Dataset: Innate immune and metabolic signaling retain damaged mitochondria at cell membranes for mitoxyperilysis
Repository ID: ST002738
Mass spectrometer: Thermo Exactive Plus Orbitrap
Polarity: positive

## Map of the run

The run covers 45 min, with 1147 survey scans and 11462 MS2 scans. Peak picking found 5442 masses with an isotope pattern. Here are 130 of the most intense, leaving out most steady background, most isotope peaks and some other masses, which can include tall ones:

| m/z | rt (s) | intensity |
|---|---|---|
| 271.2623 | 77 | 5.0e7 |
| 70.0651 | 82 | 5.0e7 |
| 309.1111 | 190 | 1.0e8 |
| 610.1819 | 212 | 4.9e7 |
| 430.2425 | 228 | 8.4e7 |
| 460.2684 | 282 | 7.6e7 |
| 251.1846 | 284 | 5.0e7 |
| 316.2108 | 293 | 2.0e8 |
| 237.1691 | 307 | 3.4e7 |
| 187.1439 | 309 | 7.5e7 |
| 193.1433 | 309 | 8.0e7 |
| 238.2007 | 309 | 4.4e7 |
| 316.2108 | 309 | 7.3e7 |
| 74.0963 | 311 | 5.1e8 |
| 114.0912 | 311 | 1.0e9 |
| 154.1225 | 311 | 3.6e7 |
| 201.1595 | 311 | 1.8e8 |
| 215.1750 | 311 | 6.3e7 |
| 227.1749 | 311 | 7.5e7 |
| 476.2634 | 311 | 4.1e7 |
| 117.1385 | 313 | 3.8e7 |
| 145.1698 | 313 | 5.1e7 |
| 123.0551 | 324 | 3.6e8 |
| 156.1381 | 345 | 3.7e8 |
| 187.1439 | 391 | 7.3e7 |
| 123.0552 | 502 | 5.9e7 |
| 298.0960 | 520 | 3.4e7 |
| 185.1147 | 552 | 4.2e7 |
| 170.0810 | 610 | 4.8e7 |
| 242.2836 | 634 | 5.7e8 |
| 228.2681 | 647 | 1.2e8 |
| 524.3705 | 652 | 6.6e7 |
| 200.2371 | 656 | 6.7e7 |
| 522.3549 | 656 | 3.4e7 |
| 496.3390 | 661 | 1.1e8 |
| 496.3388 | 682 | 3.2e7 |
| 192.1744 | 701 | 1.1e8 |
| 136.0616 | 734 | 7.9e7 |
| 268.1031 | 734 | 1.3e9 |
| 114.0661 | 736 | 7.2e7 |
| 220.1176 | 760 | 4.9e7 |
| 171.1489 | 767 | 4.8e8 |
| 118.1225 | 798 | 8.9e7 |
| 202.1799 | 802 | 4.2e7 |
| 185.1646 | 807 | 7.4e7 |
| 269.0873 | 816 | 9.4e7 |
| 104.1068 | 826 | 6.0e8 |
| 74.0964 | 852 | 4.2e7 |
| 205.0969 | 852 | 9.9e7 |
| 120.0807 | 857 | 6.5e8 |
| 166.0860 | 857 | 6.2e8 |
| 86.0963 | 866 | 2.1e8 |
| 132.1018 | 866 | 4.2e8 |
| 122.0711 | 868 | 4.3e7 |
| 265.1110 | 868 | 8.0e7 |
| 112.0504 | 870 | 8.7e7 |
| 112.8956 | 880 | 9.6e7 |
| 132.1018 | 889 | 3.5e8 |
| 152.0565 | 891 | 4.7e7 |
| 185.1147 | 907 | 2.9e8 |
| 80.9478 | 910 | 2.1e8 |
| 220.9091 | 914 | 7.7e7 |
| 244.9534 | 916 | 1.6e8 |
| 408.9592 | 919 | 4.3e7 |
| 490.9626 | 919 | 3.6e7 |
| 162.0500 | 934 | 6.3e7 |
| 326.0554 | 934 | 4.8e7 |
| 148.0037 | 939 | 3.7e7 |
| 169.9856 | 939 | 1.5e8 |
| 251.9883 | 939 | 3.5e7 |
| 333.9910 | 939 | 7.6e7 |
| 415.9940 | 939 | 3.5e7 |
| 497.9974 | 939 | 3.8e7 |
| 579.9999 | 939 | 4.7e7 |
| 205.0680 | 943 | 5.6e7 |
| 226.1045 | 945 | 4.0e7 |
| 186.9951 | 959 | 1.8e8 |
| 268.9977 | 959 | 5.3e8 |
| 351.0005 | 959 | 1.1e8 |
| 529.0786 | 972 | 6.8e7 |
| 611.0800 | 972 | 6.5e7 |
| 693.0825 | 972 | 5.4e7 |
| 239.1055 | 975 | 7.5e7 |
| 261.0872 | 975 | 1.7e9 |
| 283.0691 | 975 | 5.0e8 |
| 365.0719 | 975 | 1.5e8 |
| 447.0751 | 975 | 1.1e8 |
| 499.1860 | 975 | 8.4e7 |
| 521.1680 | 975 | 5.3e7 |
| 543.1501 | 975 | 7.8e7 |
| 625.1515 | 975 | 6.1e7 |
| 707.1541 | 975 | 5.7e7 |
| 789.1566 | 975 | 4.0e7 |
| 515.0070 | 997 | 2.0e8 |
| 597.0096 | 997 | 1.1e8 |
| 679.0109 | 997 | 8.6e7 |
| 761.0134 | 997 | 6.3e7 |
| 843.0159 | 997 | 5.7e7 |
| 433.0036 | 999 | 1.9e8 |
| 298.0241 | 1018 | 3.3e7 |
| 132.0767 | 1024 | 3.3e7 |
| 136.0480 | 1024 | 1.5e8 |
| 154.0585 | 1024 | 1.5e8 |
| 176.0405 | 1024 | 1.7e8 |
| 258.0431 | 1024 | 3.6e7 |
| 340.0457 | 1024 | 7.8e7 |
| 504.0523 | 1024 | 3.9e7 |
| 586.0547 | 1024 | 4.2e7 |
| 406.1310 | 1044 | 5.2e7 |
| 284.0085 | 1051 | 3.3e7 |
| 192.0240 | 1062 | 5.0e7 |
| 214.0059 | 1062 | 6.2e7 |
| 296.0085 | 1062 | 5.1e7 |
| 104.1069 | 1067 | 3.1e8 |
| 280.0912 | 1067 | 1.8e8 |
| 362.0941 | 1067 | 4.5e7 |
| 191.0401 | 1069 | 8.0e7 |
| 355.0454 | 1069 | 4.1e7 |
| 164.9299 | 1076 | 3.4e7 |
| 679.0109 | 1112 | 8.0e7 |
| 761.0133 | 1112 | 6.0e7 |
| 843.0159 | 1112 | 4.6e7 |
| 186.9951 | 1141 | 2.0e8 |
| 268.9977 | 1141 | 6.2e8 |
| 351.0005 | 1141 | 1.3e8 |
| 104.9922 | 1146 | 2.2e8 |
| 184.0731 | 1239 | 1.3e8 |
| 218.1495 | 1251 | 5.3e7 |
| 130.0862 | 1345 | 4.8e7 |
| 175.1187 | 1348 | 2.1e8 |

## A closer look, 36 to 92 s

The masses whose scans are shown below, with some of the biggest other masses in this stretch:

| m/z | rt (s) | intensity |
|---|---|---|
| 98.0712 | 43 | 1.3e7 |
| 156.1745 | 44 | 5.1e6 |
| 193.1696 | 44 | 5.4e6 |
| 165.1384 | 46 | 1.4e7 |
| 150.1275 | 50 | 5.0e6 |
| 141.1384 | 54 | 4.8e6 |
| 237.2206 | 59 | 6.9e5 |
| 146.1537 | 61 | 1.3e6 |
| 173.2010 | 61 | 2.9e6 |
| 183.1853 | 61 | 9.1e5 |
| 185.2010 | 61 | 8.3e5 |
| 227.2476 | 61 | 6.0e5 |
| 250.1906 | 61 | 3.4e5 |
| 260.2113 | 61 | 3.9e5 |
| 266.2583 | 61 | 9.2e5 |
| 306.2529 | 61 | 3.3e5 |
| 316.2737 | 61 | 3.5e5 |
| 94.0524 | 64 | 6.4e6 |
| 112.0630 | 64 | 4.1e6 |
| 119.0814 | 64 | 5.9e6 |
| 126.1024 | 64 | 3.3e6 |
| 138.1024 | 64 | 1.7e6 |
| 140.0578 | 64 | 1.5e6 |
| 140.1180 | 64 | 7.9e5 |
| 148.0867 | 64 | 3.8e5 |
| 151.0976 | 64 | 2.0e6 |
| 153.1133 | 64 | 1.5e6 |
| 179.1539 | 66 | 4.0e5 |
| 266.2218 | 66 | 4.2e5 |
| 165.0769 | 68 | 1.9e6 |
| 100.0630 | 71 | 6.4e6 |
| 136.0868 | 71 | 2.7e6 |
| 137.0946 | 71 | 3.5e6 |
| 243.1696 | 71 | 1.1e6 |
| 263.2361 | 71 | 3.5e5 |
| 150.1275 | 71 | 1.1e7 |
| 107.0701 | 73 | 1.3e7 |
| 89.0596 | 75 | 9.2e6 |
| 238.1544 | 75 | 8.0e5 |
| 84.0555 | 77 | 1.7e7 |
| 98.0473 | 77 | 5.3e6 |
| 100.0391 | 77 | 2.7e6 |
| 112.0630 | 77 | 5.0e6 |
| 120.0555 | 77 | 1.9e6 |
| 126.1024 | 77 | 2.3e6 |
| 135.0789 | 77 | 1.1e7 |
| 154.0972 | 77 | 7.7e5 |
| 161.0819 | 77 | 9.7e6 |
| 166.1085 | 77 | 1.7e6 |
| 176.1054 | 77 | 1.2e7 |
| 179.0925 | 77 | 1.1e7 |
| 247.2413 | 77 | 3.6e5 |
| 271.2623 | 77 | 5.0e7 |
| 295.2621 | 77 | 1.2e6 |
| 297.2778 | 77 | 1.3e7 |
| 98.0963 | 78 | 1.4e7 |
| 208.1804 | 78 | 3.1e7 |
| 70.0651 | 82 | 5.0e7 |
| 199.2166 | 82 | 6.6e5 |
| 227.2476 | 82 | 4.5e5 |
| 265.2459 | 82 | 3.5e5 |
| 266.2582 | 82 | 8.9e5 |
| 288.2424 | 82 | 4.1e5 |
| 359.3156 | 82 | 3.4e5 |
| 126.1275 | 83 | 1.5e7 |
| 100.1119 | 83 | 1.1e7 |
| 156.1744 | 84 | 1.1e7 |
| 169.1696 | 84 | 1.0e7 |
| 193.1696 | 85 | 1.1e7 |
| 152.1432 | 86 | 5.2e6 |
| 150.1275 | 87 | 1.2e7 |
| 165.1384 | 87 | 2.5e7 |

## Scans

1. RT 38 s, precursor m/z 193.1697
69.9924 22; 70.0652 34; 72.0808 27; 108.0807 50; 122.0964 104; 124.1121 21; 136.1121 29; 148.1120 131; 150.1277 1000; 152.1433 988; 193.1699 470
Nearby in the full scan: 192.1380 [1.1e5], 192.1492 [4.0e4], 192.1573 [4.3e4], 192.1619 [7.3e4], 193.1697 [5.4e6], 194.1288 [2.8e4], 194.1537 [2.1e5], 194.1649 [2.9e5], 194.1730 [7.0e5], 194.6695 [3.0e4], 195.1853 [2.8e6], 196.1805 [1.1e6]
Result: Best ion formula, uncertain: C12H21N2+.
Fragment ions: 108.0807 C7H10N+ loss of C5H11N; 122.0964 C8H12N+ loss of C4H9N; 148.1120 C10H14N+ loss of C2H7N; 150.1277 C10H16N+ loss of C2H5N; 152.1433 C10H18N+ loss of C2H3N; 193.1699 C12H21N2+ (precursor)

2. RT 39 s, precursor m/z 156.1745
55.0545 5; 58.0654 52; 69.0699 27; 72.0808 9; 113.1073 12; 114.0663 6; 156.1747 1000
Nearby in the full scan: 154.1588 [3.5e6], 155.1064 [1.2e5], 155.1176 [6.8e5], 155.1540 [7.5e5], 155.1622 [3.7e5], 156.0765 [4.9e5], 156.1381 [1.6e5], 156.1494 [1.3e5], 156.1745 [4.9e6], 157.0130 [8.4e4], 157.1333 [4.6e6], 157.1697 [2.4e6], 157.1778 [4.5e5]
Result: Ion formula C10H22N+; adduct and structure open.
Ranked candidates for C10H22N [M]+: 1,1,5-trimethylazocan-1-ium, CC1CCC[N+](C)(C)CCC1 (0.17); 1,1,4,4-tetramethylazepan-1-ium, CC1(C)CCC[N+](C)(C)CC1 (0.14); 1,1,4,5-tetramethylazepan-1-ium, CC1CC[N+](C)(C)CCC1C (0.04); not listed (0.65)
Fragment ions: 55.0545 C4H7+; 58.0654 C3H8N+ loss of C7H14; 69.0699 C5H9+ loss of C5H13N; 72.0808 C4H10N+ loss of C6H12; 156.1747 C10H22N+ (precursor)

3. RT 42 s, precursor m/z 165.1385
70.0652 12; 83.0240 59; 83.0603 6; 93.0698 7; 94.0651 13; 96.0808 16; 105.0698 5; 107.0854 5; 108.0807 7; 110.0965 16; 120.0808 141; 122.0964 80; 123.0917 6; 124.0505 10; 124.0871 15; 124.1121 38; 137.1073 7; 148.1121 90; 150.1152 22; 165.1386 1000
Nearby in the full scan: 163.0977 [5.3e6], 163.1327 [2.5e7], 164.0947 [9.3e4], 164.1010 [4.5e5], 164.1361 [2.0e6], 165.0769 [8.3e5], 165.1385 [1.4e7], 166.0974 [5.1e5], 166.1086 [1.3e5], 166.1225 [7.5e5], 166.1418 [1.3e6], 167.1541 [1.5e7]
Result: Ion formula C10H17N2+; adduct and structure open.
Fragment ions: 70.0652 C4H8N+ loss of C6H9N; 83.0603 C4H7N2+ loss of C6H10; 93.0698 C7H9+ loss of C3H8N2; 94.0651 C6H8N+ loss of C4H9N; 96.0808 C6H10N+ loss of C4H7N; 108.0807 C7H10N+ loss of C3H7N; 110.0965 C7H12N+ loss of C3H5N; 120.0808 C8H10N+ loss of C2H7N; 122.0964 C8H12N+ loss of C2H5N; 123.0917 C7H11N2+ loss of C3H6; 124.1121 C8H14N+ loss of C2H3N; 137.1073 C8H13N2+ loss of C2H4; 148.1121 C10H14N+ loss of NH3; 165.1386 C10H17N2+ (precursor)

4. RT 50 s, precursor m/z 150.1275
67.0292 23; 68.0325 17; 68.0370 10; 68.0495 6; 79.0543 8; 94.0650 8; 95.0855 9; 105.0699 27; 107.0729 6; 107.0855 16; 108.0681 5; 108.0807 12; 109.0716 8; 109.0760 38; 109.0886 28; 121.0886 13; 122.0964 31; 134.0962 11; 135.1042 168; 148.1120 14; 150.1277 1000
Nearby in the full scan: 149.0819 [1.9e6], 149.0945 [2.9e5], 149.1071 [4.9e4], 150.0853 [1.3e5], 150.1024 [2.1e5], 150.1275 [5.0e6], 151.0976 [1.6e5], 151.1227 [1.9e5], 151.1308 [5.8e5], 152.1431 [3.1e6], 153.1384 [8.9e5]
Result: Ion formula C10H16N+; adduct and structure open.
Fragment ions: 79.0543 C6H7+ loss of C4H9N; 94.0650 C6H8N+ loss of C4H8; 95.0855 C7H11+ loss of C3H5N; 105.0699 C8H9+ loss of C2H7N; 107.0855 C8H11+ loss of C2H5N; 108.0807 C7H10N+ loss of C3H6; 122.0964 C8H12N+ loss of C2H4; 134.0962 C9H12N+ loss of CH4; 135.1042 C9H13N+•; 150.1277 C10H16N+ (precursor)

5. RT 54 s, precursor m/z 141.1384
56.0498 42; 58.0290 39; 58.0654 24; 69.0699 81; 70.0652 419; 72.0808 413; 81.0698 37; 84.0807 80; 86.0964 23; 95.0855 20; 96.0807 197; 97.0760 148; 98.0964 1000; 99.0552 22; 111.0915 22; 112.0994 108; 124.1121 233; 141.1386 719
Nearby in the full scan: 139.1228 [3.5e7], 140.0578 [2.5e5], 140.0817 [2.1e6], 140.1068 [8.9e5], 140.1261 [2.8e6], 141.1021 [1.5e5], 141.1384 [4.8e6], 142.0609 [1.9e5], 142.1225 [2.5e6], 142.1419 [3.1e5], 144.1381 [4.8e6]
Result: Likely formula C8H16N2 ([M+H]+, ion C8H17N2+).
Fragment ions: 56.0498 C3H6N+ loss of C5H11N; 69.0699 C5H9+ loss of C3H8N2; 70.0652 C4H8N+ loss of C4H9N; 72.0808 C4H10N+ loss of C4H7N; 84.0807 C5H10N+ loss of C3H7N; 96.0807 C6H10N+ loss of C2H7N; 97.0760 C5H9N2+ loss of C3H8; 98.0964 C6H12N+ loss of C2H5N; 124.1121 C8H14N+ loss of NH3; 141.1386 C8H17N2+ (precursor)

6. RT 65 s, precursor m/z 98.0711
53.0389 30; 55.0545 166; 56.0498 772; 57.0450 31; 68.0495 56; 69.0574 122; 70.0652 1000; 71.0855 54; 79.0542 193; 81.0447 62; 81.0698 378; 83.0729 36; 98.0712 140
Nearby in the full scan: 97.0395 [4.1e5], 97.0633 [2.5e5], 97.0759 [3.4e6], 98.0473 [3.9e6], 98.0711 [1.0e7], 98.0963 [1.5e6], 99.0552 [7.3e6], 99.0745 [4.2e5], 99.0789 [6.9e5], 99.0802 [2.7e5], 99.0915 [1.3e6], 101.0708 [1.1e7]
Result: Likely formula C4H7N3 ([M+H]+, ion C4H8N3+).

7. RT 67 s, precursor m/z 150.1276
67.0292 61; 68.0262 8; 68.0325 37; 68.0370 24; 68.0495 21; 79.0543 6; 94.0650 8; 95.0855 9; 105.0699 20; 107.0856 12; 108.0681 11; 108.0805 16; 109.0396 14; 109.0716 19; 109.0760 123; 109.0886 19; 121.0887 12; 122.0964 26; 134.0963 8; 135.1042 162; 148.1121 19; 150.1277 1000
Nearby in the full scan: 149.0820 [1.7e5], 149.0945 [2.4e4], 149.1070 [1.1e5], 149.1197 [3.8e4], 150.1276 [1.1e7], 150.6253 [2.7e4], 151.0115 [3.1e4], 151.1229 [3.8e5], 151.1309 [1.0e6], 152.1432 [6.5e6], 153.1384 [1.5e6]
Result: Ion formula C10H16N+; adduct and structure open.

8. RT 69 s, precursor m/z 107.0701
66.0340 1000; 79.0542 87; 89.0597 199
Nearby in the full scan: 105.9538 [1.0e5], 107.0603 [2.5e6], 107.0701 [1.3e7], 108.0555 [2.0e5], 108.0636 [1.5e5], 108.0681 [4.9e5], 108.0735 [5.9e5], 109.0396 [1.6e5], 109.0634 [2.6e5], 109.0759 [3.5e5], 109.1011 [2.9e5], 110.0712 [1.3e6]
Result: Ion formula C4H11O3+; adduct and structure open. Some main peaks are unassigned, so the spectrum may be mixed.

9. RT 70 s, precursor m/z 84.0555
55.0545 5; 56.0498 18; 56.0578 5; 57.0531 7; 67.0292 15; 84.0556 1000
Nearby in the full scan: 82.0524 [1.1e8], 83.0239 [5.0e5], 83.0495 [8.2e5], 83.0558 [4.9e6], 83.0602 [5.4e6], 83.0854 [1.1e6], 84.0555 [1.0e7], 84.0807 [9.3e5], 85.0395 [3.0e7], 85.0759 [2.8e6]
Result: Likely formula C3H5N3 ([M+H]+, ion C3H6N3+).

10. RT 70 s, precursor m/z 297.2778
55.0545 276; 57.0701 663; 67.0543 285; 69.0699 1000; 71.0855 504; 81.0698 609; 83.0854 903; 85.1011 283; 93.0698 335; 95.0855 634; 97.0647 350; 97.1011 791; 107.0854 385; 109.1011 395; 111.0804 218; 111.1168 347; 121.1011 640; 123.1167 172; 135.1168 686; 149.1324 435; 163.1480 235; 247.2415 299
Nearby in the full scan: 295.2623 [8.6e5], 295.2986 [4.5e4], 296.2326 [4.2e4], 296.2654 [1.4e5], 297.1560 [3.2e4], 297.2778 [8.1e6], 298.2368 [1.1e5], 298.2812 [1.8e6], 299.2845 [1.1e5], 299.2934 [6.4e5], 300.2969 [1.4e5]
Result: A weak lead: FA 18:1 methyl ester, C19H36O2, [M+H]+.
Fragment ions: 55.0545 C4H7+; 57.0701 C4H9+; 67.0543 C5H7+; 69.0699 C5H9+; 71.0855 C5H11+; 81.0698 C6H9+; 83.0854 C6H11+; 85.1011 C6H13+; 93.0698 C7H9+; 95.0855 C7H11+; 97.0647 C6H9O+; 97.1011 C7H13+; 107.0854 C8H11+; 109.1011 C8H13+; 111.0804 C7H11O+; 111.1168 C8H15+; 121.1011 C9H13+; 123.1167 C9H15+; 135.1168 C10H15+; 149.1324 C11H17+; 163.1480 C12H19+; 247.2415 C18H31+

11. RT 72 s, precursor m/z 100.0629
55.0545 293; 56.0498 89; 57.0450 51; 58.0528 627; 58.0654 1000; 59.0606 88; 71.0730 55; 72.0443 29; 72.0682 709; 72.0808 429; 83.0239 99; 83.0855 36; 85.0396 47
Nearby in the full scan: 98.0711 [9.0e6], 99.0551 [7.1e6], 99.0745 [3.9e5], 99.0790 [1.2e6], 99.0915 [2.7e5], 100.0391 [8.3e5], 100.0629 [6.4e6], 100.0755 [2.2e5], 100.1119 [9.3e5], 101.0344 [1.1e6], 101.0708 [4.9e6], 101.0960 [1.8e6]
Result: Precursor loses CO to 72.0682, C2H2O to 58.0528. By mass alone: 59.0606 C2H7N2+, 58.0654 C3H8N+, 57.0450 C2H5N2+, 56.0498 C3H6N+, 55.0545 C4H7+.

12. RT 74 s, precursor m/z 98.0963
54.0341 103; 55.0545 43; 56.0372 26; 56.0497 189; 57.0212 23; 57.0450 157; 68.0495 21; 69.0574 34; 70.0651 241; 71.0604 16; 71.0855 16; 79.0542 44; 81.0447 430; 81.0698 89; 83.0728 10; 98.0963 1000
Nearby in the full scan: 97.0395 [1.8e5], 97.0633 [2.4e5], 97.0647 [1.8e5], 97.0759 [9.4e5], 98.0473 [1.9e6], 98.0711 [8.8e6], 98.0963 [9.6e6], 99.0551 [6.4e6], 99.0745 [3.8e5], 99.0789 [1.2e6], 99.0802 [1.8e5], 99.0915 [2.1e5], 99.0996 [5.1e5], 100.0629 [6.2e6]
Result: Likely formula C6H11N ([M+H]+, ion C6H12N+). The spectrum may be mixed.
Fragment ions: 54.0341 C3H4N+ loss of C3H8; 55.0545 C4H7+ loss of C2H5N; 56.0497 C3H6N+ loss of C3H6; 68.0495 C4H6N+ loss of C2H6; 70.0651 C4H8N+ loss of C2H4; 81.0698 C6H9+ loss of NH3; 98.0963 C6H12N+ (precursor)

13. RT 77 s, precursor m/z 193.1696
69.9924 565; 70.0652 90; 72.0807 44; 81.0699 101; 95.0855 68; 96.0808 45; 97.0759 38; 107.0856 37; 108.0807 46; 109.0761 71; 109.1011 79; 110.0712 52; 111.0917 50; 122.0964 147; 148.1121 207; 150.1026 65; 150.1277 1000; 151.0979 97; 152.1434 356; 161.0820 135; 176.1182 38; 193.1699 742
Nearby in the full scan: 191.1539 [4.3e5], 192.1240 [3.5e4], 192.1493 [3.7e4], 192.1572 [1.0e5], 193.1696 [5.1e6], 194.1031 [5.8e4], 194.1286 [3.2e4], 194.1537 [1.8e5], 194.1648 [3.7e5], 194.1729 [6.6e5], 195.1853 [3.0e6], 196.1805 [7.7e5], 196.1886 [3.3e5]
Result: Best ion formula, uncertain: C12H21N2+.
Ranked candidates for C12H20N2 [M+H]+: Tremorine, C(#CCN1CCCC1)CN1CCCC1 (0.10); C=CNCC1NCCC2CCC=C1C2 (0.05); not listed (0.85)
Fragment ions: 70.0652 C4H8N+; 72.0807 C4H10N+; 81.0699 C6H9+; 95.0855 C7H11+ loss of C5H10N2; 96.0808 C6H10N+ loss of C6H11N; 108.0807 C7H10N+ loss of C5H11N; 109.0761 C6H9N2+ loss of C6H12; 109.1011 C8H13+ loss of C4H8N2; 111.0917 C6H11N2+ loss of C6H10; 122.0964 C8H12N+ loss of C4H9N; 148.1121 C10H14N+ loss of C2H7N; 150.1277 C10H16N+ loss of C2H5N; 152.1434 C10H18N+ loss of C2H3N; 193.1699 C12H21N2+ (precursor)

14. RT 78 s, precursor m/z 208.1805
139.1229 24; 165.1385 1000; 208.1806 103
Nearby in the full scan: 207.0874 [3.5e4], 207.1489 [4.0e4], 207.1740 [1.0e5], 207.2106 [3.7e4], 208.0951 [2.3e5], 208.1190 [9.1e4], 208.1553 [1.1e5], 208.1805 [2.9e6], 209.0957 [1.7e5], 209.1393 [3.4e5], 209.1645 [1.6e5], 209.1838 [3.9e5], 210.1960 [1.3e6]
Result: Ion formula C12H22N3+; adduct and structure open.
Fragment ions: 165.1385 C10H17N2+ loss of C2H5N; 208.1806 C12H22N3+ (precursor)

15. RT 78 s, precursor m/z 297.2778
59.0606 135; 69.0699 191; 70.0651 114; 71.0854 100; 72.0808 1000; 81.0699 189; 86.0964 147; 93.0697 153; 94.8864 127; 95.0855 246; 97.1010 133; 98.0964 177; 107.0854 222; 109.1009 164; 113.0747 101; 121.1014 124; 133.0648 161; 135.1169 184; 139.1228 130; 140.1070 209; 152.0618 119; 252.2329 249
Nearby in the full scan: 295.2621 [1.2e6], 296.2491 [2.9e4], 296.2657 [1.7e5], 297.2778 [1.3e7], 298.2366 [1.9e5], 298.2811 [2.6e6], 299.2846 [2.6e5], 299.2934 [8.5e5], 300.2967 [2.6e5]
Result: By mass alone: 109.1009 C8H13+, 97.1010 C7H13+, 95.0855 C7H11+, 93.0697 C7H9+, 86.0964 C5H12N+, 81.0699 C6H9+, 72.0808 C4H10N+, 71.0854 C5H11+, 70.0651 C4H8N+, 69.0699 C5H9+, 59.0606 C2H7N2+.

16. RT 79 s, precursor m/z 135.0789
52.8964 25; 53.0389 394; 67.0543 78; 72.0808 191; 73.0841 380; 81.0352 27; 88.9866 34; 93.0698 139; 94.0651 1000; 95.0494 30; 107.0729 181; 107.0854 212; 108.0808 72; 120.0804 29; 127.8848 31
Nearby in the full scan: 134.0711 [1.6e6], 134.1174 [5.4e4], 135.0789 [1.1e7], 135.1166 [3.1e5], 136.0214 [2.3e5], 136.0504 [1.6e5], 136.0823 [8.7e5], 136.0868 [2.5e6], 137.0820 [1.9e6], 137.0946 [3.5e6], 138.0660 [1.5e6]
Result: Precursor loses CO to 107.0854, C2H2O to 93.0698. By mass alone: 107.0854 C8H11+, 94.0651 C6H8N+, 93.0698 C7H9+, 67.0543 C5H7+, 53.0389 C4H5+.

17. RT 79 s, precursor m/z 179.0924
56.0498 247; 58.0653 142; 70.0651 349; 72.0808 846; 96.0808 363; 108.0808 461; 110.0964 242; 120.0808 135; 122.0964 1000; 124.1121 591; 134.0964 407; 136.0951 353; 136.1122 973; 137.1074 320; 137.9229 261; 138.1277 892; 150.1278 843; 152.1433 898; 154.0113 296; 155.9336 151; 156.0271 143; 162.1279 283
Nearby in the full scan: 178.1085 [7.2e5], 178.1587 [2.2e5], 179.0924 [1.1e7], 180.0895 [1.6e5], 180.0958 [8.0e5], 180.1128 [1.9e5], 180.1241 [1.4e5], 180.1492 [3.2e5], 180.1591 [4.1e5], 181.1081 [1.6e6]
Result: By mass alone: 134.0964 C9H12N+, 124.1121 C8H14N+, 122.0964 C8H12N+, 120.0808 C8H10N+, 110.0964 C7H12N+, 108.0808 C7H10N+, 96.0808 C6H10N+, 72.0808 C4H10N+, 70.0651 C4H8N+, 58.0653 C3H8N+, 56.0498 C3H6N+.

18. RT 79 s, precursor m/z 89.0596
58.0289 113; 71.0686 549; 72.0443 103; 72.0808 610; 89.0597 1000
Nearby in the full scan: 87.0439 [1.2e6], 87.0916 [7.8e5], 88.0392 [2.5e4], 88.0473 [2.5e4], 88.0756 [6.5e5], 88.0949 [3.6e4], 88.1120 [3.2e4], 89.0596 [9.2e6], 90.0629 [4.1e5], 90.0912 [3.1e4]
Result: Ion formula C4H9O2+; adduct and structure open. This ion alone may not settle the call.

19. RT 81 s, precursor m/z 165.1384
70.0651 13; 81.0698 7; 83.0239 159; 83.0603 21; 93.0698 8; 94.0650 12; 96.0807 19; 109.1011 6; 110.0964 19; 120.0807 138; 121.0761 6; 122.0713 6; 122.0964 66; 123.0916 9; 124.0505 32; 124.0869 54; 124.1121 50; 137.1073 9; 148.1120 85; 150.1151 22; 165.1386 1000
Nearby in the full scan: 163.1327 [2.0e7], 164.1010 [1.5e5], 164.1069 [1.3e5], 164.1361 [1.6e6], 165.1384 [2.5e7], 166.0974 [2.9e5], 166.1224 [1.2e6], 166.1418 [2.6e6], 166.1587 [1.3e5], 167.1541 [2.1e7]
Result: Ion formula C10H17N2+; adduct and structure open.
Fragment ions: 70.0651 C4H8N+ loss of C6H9N; 81.0698 C6H9+ loss of C4H8N2; 83.0603 C4H7N2+ loss of C6H10; 93.0698 C7H9+ loss of C3H8N2; 94.0650 C6H8N+ loss of C4H9N; 96.0807 C6H10N+ loss of C4H7N; 110.0964 C7H12N+ loss of C3H5N; 120.0807 C8H10N+ loss of C2H7N; 122.0964 C8H12N+ loss of C2H5N; 123.0916 C7H11N2+ loss of C3H6; 124.1121 C8H14N+ loss of C2H3N; 137.1073 C8H13N2+ loss of C2H4; 148.1120 C10H14N+ loss of NH3; 165.1386 C10H17N2+ (precursor)

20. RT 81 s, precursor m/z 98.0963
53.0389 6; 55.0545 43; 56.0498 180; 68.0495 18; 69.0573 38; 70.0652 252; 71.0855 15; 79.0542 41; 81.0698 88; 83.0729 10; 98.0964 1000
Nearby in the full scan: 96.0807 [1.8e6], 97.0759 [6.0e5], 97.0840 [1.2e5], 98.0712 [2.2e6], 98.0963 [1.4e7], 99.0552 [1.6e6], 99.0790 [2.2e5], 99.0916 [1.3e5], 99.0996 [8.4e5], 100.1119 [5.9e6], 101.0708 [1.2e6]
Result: Ion formula C6H12N+; adduct and structure open.
Fragment ions: 55.0545 C4H7+ loss of C2H5N; 56.0498 C3H6N+ loss of C3H6; 68.0495 C4H6N+ loss of C2H6; 70.0652 C4H8N+ loss of C2H4; 71.0855 C5H11+ loss of HCN; 81.0698 C6H9+ loss of NH3; 98.0964 C6H12N+ (precursor)

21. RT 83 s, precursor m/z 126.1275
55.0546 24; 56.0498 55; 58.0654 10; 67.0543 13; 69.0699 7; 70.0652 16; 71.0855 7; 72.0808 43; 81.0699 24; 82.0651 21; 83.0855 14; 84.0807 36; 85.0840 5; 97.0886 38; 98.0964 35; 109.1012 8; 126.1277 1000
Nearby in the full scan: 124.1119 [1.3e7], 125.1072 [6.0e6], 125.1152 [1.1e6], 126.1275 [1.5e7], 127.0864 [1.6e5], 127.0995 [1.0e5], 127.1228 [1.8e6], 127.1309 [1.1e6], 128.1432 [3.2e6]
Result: Ion formula C8H16N+; adduct and structure open.
Fragment ions: 55.0546 C4H7+ loss of C4H9N; 56.0498 C3H6N+ loss of C5H10; 58.0654 C3H8N+ loss of C5H8; 67.0543 C5H7+ loss of C3H9N; 69.0699 C5H9+ loss of C3H7N; 70.0652 C4H8N+ loss of C4H8; 71.0855 C5H11+ loss of C3H5N; 72.0808 C4H10N+ loss of C4H6; 81.0699 C6H9+ loss of C2H7N; 82.0651 C5H8N+ loss of C3H8; 83.0855 C6H11+ loss of C2H5N; 84.0807 C5H10N+ loss of C3H6; 98.0964 C6H12N+ loss of C2H4; 109.1012 C8H13+ loss of NH3; 126.1277 C8H16N+ (precursor)

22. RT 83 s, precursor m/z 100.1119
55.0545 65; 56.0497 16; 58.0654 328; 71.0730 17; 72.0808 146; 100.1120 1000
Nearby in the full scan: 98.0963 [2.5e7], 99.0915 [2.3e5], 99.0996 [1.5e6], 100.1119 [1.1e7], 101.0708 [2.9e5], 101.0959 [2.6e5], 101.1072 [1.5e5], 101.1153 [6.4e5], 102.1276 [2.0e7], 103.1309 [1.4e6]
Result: Likely formula C6H13N ([M+H]+, ion C6H14N+).
Fragment ions: 55.0545 C4H7+ loss of C2H7N; 56.0497 C3H6N+ loss of C3H8; 58.0654 C3H8N+ loss of C3H6; 72.0808 C4H10N+ loss of C2H4; 100.1120 C6H14N+ (precursor)

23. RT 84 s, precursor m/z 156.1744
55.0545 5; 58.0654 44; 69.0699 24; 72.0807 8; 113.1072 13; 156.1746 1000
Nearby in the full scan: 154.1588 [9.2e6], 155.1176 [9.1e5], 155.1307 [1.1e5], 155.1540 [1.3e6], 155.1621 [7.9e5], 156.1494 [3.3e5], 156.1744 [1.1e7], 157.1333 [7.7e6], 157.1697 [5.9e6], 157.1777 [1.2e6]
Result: Ion formula C10H22N+; adduct and structure open.
Fragment ions: 55.0545 C4H7+; 58.0654 C3H8N+ loss of C7H14; 69.0699 C5H9+ loss of C5H13N; 72.0807 C4H10N+ loss of C6H12; 156.1746 C10H22N+ (precursor)

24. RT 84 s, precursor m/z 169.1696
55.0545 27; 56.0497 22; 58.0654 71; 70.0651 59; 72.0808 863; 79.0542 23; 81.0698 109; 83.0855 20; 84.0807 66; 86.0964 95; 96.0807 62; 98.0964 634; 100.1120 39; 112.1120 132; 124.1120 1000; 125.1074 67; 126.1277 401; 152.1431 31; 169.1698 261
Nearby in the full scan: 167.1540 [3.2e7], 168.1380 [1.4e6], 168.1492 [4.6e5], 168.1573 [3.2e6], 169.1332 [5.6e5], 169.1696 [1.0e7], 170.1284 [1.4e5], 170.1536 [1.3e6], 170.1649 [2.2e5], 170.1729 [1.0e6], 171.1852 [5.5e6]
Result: Ion formula C10H21N2+; adduct and structure open.
Fragment ions: 58.0654 C3H8N+; 70.0651 C4H8N+ loss of C6H13N; 72.0808 C4H10N+ loss of C6H11N; 81.0698 C6H9+ loss of C4H12N2; 84.0807 C5H10N+ loss of C5H11N; 86.0964 C5H12N+ loss of C5H9N; 96.0807 C6H10N+ loss of C4H11N; 98.0964 C6H12N+ loss of C4H9N; 112.1120 C7H14N+ loss of C3H7N; 124.1120 C8H14N+ loss of C2H7N; 125.1074 C7H13N2+ loss of C3H8; 126.1277 C8H16N+ loss of C2H5N; 169.1698 C10H21N2+ (precursor)

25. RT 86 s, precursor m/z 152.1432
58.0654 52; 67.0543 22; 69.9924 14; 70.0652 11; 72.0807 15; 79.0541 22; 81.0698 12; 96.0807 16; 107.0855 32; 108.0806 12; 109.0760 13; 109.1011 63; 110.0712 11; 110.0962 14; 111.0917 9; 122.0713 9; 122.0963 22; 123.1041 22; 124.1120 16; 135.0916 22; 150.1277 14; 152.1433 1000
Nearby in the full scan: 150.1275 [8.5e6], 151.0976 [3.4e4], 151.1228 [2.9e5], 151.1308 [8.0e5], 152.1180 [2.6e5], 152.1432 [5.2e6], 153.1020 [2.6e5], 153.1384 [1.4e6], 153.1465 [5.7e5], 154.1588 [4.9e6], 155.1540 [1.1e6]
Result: Ion formula C10H18N+; adduct and structure open.
Fragment ions: 58.0654 C3H8N+ loss of C7H10; 67.0543 C5H7+ loss of C5H11N; 70.0652 C4H8N+ loss of C6H10; 72.0807 C4H10N+ loss of C6H8; 79.0541 C6H7+ loss of C4H11N; 81.0698 C6H9+ loss of C4H9N; 96.0807 C6H10N+ loss of C4H8; 107.0855 C8H11+ loss of C2H7N; 108.0806 C7H10N+ loss of C3H8; 109.1011 C8H13+ loss of C2H5N; 110.0962 C7H12N+ loss of C3H6; 122.0963 C8H12N+ loss of C2H6; 124.1120 C8H14N+ loss of C2H4; 152.1433 C10H18N+ (precursor)

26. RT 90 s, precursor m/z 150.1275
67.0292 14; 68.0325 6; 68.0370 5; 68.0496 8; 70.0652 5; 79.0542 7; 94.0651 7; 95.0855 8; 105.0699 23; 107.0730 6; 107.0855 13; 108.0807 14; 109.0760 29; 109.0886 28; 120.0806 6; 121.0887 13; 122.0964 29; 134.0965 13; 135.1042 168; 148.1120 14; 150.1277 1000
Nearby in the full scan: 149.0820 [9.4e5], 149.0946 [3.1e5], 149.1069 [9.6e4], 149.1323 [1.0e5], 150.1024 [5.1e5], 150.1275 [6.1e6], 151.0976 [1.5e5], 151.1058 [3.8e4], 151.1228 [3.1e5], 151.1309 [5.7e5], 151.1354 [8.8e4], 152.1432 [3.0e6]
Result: Ion formula C10H16N+; adduct and structure open.
Fragment ions: 68.0496 C4H6N+ loss of C6H10; 79.0542 C6H7+ loss of C4H9N; 94.0651 C6H8N+ loss of C4H8; 95.0855 C7H11+ loss of C3H5N; 105.0699 C8H9+ loss of C2H7N; 107.0855 C8H11+ loss of C2H5N; 108.0807 C7H10N+ loss of C3H6; 122.0964 C8H12N+ loss of C2H4; 134.0965 C9H12N+ loss of CH4; 135.1042 C9H13N+•; 150.1277 C10H16N+ (precursor)

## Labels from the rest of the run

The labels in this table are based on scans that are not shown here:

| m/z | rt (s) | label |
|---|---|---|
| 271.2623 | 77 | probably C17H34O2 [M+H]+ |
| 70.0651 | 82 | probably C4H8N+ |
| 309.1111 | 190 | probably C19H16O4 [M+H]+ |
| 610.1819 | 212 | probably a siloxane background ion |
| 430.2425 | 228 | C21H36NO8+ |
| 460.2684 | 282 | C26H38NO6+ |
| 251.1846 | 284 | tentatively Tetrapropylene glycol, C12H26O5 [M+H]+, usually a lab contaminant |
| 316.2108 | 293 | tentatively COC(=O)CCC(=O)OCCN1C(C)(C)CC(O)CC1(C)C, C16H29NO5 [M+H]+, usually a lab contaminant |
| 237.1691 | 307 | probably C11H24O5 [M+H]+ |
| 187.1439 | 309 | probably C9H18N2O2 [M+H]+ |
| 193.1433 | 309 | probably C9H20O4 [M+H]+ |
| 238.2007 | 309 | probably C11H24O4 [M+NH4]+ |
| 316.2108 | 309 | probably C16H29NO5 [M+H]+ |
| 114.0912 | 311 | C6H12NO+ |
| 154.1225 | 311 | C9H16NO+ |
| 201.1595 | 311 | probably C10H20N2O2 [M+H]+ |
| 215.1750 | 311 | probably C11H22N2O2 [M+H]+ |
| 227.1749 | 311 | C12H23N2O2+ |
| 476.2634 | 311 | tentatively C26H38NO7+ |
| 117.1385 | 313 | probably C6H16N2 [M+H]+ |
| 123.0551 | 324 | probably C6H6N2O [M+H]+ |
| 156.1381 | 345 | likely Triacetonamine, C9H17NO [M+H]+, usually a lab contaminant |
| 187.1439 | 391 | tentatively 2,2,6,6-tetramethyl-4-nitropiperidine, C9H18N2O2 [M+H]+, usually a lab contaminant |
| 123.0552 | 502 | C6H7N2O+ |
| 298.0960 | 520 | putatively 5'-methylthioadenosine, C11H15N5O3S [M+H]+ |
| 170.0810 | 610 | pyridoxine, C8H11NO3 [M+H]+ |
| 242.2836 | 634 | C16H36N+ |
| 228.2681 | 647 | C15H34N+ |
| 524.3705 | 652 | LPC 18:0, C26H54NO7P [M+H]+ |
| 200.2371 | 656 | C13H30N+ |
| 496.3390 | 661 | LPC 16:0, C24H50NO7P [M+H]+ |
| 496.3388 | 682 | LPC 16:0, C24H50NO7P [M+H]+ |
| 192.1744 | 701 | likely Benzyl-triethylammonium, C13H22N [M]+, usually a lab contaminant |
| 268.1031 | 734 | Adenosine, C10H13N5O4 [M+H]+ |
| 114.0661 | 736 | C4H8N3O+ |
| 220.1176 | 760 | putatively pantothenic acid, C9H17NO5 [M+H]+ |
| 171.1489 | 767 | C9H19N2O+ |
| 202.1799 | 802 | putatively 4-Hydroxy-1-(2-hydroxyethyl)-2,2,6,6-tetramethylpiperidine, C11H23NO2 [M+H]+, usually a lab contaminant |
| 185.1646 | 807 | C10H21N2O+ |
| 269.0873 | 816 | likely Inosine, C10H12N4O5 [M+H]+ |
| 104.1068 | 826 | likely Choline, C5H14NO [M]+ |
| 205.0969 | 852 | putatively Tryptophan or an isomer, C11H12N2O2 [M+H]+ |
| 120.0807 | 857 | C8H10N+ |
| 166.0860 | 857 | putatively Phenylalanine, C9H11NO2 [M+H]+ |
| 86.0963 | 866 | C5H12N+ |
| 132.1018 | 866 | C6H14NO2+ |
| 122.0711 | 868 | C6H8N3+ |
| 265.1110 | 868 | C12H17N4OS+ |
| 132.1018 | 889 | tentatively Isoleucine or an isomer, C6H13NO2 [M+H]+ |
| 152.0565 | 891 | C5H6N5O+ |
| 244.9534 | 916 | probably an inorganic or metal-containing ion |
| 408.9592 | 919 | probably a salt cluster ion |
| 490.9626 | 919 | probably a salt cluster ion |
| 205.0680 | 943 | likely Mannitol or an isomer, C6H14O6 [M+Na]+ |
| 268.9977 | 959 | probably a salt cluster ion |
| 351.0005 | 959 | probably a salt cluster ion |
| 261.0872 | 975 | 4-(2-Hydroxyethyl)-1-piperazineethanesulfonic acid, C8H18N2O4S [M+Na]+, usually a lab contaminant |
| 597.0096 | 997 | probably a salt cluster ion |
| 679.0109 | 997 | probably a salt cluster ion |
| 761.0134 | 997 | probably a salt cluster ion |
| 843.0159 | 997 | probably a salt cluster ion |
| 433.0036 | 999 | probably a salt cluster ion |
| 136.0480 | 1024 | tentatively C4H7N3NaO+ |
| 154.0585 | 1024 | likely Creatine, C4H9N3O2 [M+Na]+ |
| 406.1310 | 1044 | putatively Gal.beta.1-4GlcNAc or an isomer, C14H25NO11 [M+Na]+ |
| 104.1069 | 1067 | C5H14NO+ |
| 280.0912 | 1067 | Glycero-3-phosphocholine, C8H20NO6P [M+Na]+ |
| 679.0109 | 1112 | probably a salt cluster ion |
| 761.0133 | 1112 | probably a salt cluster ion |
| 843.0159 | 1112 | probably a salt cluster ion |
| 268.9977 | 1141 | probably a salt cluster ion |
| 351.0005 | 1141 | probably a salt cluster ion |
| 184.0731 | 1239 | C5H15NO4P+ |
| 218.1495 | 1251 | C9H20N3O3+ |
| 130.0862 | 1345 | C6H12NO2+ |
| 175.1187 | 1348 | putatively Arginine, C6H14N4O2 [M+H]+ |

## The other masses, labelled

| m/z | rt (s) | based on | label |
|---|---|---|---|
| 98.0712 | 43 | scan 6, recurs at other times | probably C4H7N3 [M+H]+ (perhaps background, or a peak's tail) |
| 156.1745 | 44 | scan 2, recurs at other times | C10H22N+ (perhaps background, or a peak's tail) |
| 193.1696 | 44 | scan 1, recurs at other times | tentatively C12H21N2+ (perhaps background, or a peak's tail) |
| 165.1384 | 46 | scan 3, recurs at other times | C10H17N2+ (perhaps background, or a peak's tail) |
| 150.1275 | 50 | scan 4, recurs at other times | C10H16N+ (perhaps background, or a peak's tail) |
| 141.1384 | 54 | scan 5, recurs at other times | probably C8H16N2 [M+H]+ (perhaps background, or a peak's tail) |
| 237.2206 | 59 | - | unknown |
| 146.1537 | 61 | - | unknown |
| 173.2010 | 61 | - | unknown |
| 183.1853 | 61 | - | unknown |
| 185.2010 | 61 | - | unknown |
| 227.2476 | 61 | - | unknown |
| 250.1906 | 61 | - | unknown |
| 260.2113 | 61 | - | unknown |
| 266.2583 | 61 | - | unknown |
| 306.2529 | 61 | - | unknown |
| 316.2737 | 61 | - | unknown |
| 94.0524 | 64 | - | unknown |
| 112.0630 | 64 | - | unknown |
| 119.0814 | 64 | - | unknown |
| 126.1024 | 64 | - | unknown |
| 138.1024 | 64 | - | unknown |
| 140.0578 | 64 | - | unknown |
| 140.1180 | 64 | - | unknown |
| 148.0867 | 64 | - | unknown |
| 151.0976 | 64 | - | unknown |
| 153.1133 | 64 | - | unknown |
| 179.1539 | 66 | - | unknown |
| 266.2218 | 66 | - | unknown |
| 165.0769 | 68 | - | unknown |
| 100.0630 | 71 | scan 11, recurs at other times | unknown (perhaps background, or a peak's tail) |
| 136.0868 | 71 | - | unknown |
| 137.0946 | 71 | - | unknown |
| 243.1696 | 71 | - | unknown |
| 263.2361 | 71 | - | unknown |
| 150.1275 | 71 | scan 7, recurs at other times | probably C10H16N+ (perhaps background, or a peak's tail) |
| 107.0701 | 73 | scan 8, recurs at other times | probably C4H11O3+ (the spectrum may be mixed) (perhaps background, or a peak's tail) |
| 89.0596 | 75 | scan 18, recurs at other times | probably C4H9O2+ (perhaps background, or a peak's tail) |
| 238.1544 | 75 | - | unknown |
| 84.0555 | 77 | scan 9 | probably C3H5N3 [M+H]+ |
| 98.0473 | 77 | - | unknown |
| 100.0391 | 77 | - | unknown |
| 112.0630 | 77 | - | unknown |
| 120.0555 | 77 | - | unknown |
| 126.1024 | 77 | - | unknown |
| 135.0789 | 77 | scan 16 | unknown |
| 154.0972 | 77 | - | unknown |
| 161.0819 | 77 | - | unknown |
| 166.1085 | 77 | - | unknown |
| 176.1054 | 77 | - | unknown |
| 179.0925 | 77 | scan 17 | unknown |
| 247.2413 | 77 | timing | probably an in-source fragment of the molecule that gives 297.2778 (tentatively FA 18:1 methyl ester) |
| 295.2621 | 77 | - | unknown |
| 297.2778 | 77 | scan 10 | tentatively FA 18:1 methyl ester, C19H36O2 [M+H]+ |
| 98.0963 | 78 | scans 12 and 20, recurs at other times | probably C6H11N [M+H]+ (the spectrum may be mixed) (perhaps background, or a peak's tail) |
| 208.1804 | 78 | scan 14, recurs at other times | C12H22N3+ (perhaps background, or a peak's tail) |
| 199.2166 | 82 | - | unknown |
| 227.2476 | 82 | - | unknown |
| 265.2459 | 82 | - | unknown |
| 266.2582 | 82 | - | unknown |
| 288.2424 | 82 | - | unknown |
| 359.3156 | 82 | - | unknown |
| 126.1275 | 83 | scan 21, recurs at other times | C8H16N+ (perhaps background, or a peak's tail) |
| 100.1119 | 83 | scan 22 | probably C6H13N [M+H]+ |
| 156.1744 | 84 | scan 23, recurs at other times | C10H22N+ (perhaps background, or a peak's tail) |
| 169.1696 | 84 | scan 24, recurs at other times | C10H21N2+ (perhaps background, or a peak's tail) |
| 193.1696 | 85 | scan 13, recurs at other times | tentatively C12H21N2+ (perhaps background, or a peak's tail) |
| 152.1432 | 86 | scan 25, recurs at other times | C10H18N+ (perhaps background, or a peak's tail) |
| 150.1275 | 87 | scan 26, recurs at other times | C10H16N+ (perhaps background, or a peak's tail) |
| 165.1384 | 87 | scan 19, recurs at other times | C10H17N2+ (perhaps background, or a peak's tail) |
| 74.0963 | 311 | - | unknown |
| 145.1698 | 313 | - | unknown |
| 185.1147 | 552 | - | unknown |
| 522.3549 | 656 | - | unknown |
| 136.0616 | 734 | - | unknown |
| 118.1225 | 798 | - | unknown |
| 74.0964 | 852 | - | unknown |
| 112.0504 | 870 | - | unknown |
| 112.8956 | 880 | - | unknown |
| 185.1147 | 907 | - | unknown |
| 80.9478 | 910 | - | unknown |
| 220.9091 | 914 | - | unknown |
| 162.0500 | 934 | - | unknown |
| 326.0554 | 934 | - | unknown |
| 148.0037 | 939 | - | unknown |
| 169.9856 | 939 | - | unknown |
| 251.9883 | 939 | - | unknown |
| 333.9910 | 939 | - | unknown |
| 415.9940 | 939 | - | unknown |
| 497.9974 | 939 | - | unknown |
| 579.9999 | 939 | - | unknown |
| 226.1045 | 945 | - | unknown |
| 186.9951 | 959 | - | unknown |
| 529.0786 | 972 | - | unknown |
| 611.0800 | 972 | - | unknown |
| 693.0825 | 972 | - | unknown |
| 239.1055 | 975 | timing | probably [M+H]+ of the molecule that gives 261.0872 (C8H18N2O4S), usually a lab contaminant |
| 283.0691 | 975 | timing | probably [M+2Na-H]+ of the molecule that gives 261.0872 (C8H18N2O4S), usually a lab contaminant |
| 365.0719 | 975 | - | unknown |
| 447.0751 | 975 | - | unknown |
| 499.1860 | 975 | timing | probably [2M+Na]+ of the molecule that gives 261.0872 (C8H18N2O4S), usually a lab contaminant |
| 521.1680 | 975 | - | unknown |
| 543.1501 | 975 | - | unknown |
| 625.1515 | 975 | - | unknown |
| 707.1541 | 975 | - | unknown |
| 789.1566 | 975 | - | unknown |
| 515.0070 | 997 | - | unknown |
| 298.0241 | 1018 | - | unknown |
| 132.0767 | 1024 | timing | probably [M+H]+ of the molecule that gives 154.0585 (likely Creatine) |
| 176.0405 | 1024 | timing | probably [M+2Na-H]+ of the molecule that gives 154.0585 (likely Creatine) |
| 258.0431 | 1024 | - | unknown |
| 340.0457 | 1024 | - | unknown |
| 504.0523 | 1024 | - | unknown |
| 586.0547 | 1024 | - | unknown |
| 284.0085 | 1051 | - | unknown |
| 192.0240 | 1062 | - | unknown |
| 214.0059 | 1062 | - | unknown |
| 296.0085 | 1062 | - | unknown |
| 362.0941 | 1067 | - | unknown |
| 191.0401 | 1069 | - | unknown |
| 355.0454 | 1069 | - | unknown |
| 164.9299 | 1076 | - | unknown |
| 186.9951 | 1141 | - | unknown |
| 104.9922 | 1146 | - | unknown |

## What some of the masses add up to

- At 77 s, 2 masses probably come from one molecule, tentatively FA 18:1 methyl ester (C19H36O2): 297.2778 [M+H]+ and 247.2413 fragment.
- At 975 s, 4 masses probably come from one molecule, 4-(2-Hydroxyethyl)-1-piperazineethanesulfonic acid (C8H18N2O4S), usually a lab contaminant: 261.0872 [M+Na]+, 239.1055 [M+H]+, 283.0691 [M+2Na-H]+ and 499.1860 [2M+Na]+.
- At 1024 s, 3 masses probably come from one molecule, likely Creatine (C4H9N3O2): 154.0585 [M+Na]+, 132.0767 [M+H]+ and 176.0405 [M+2Na-H]+.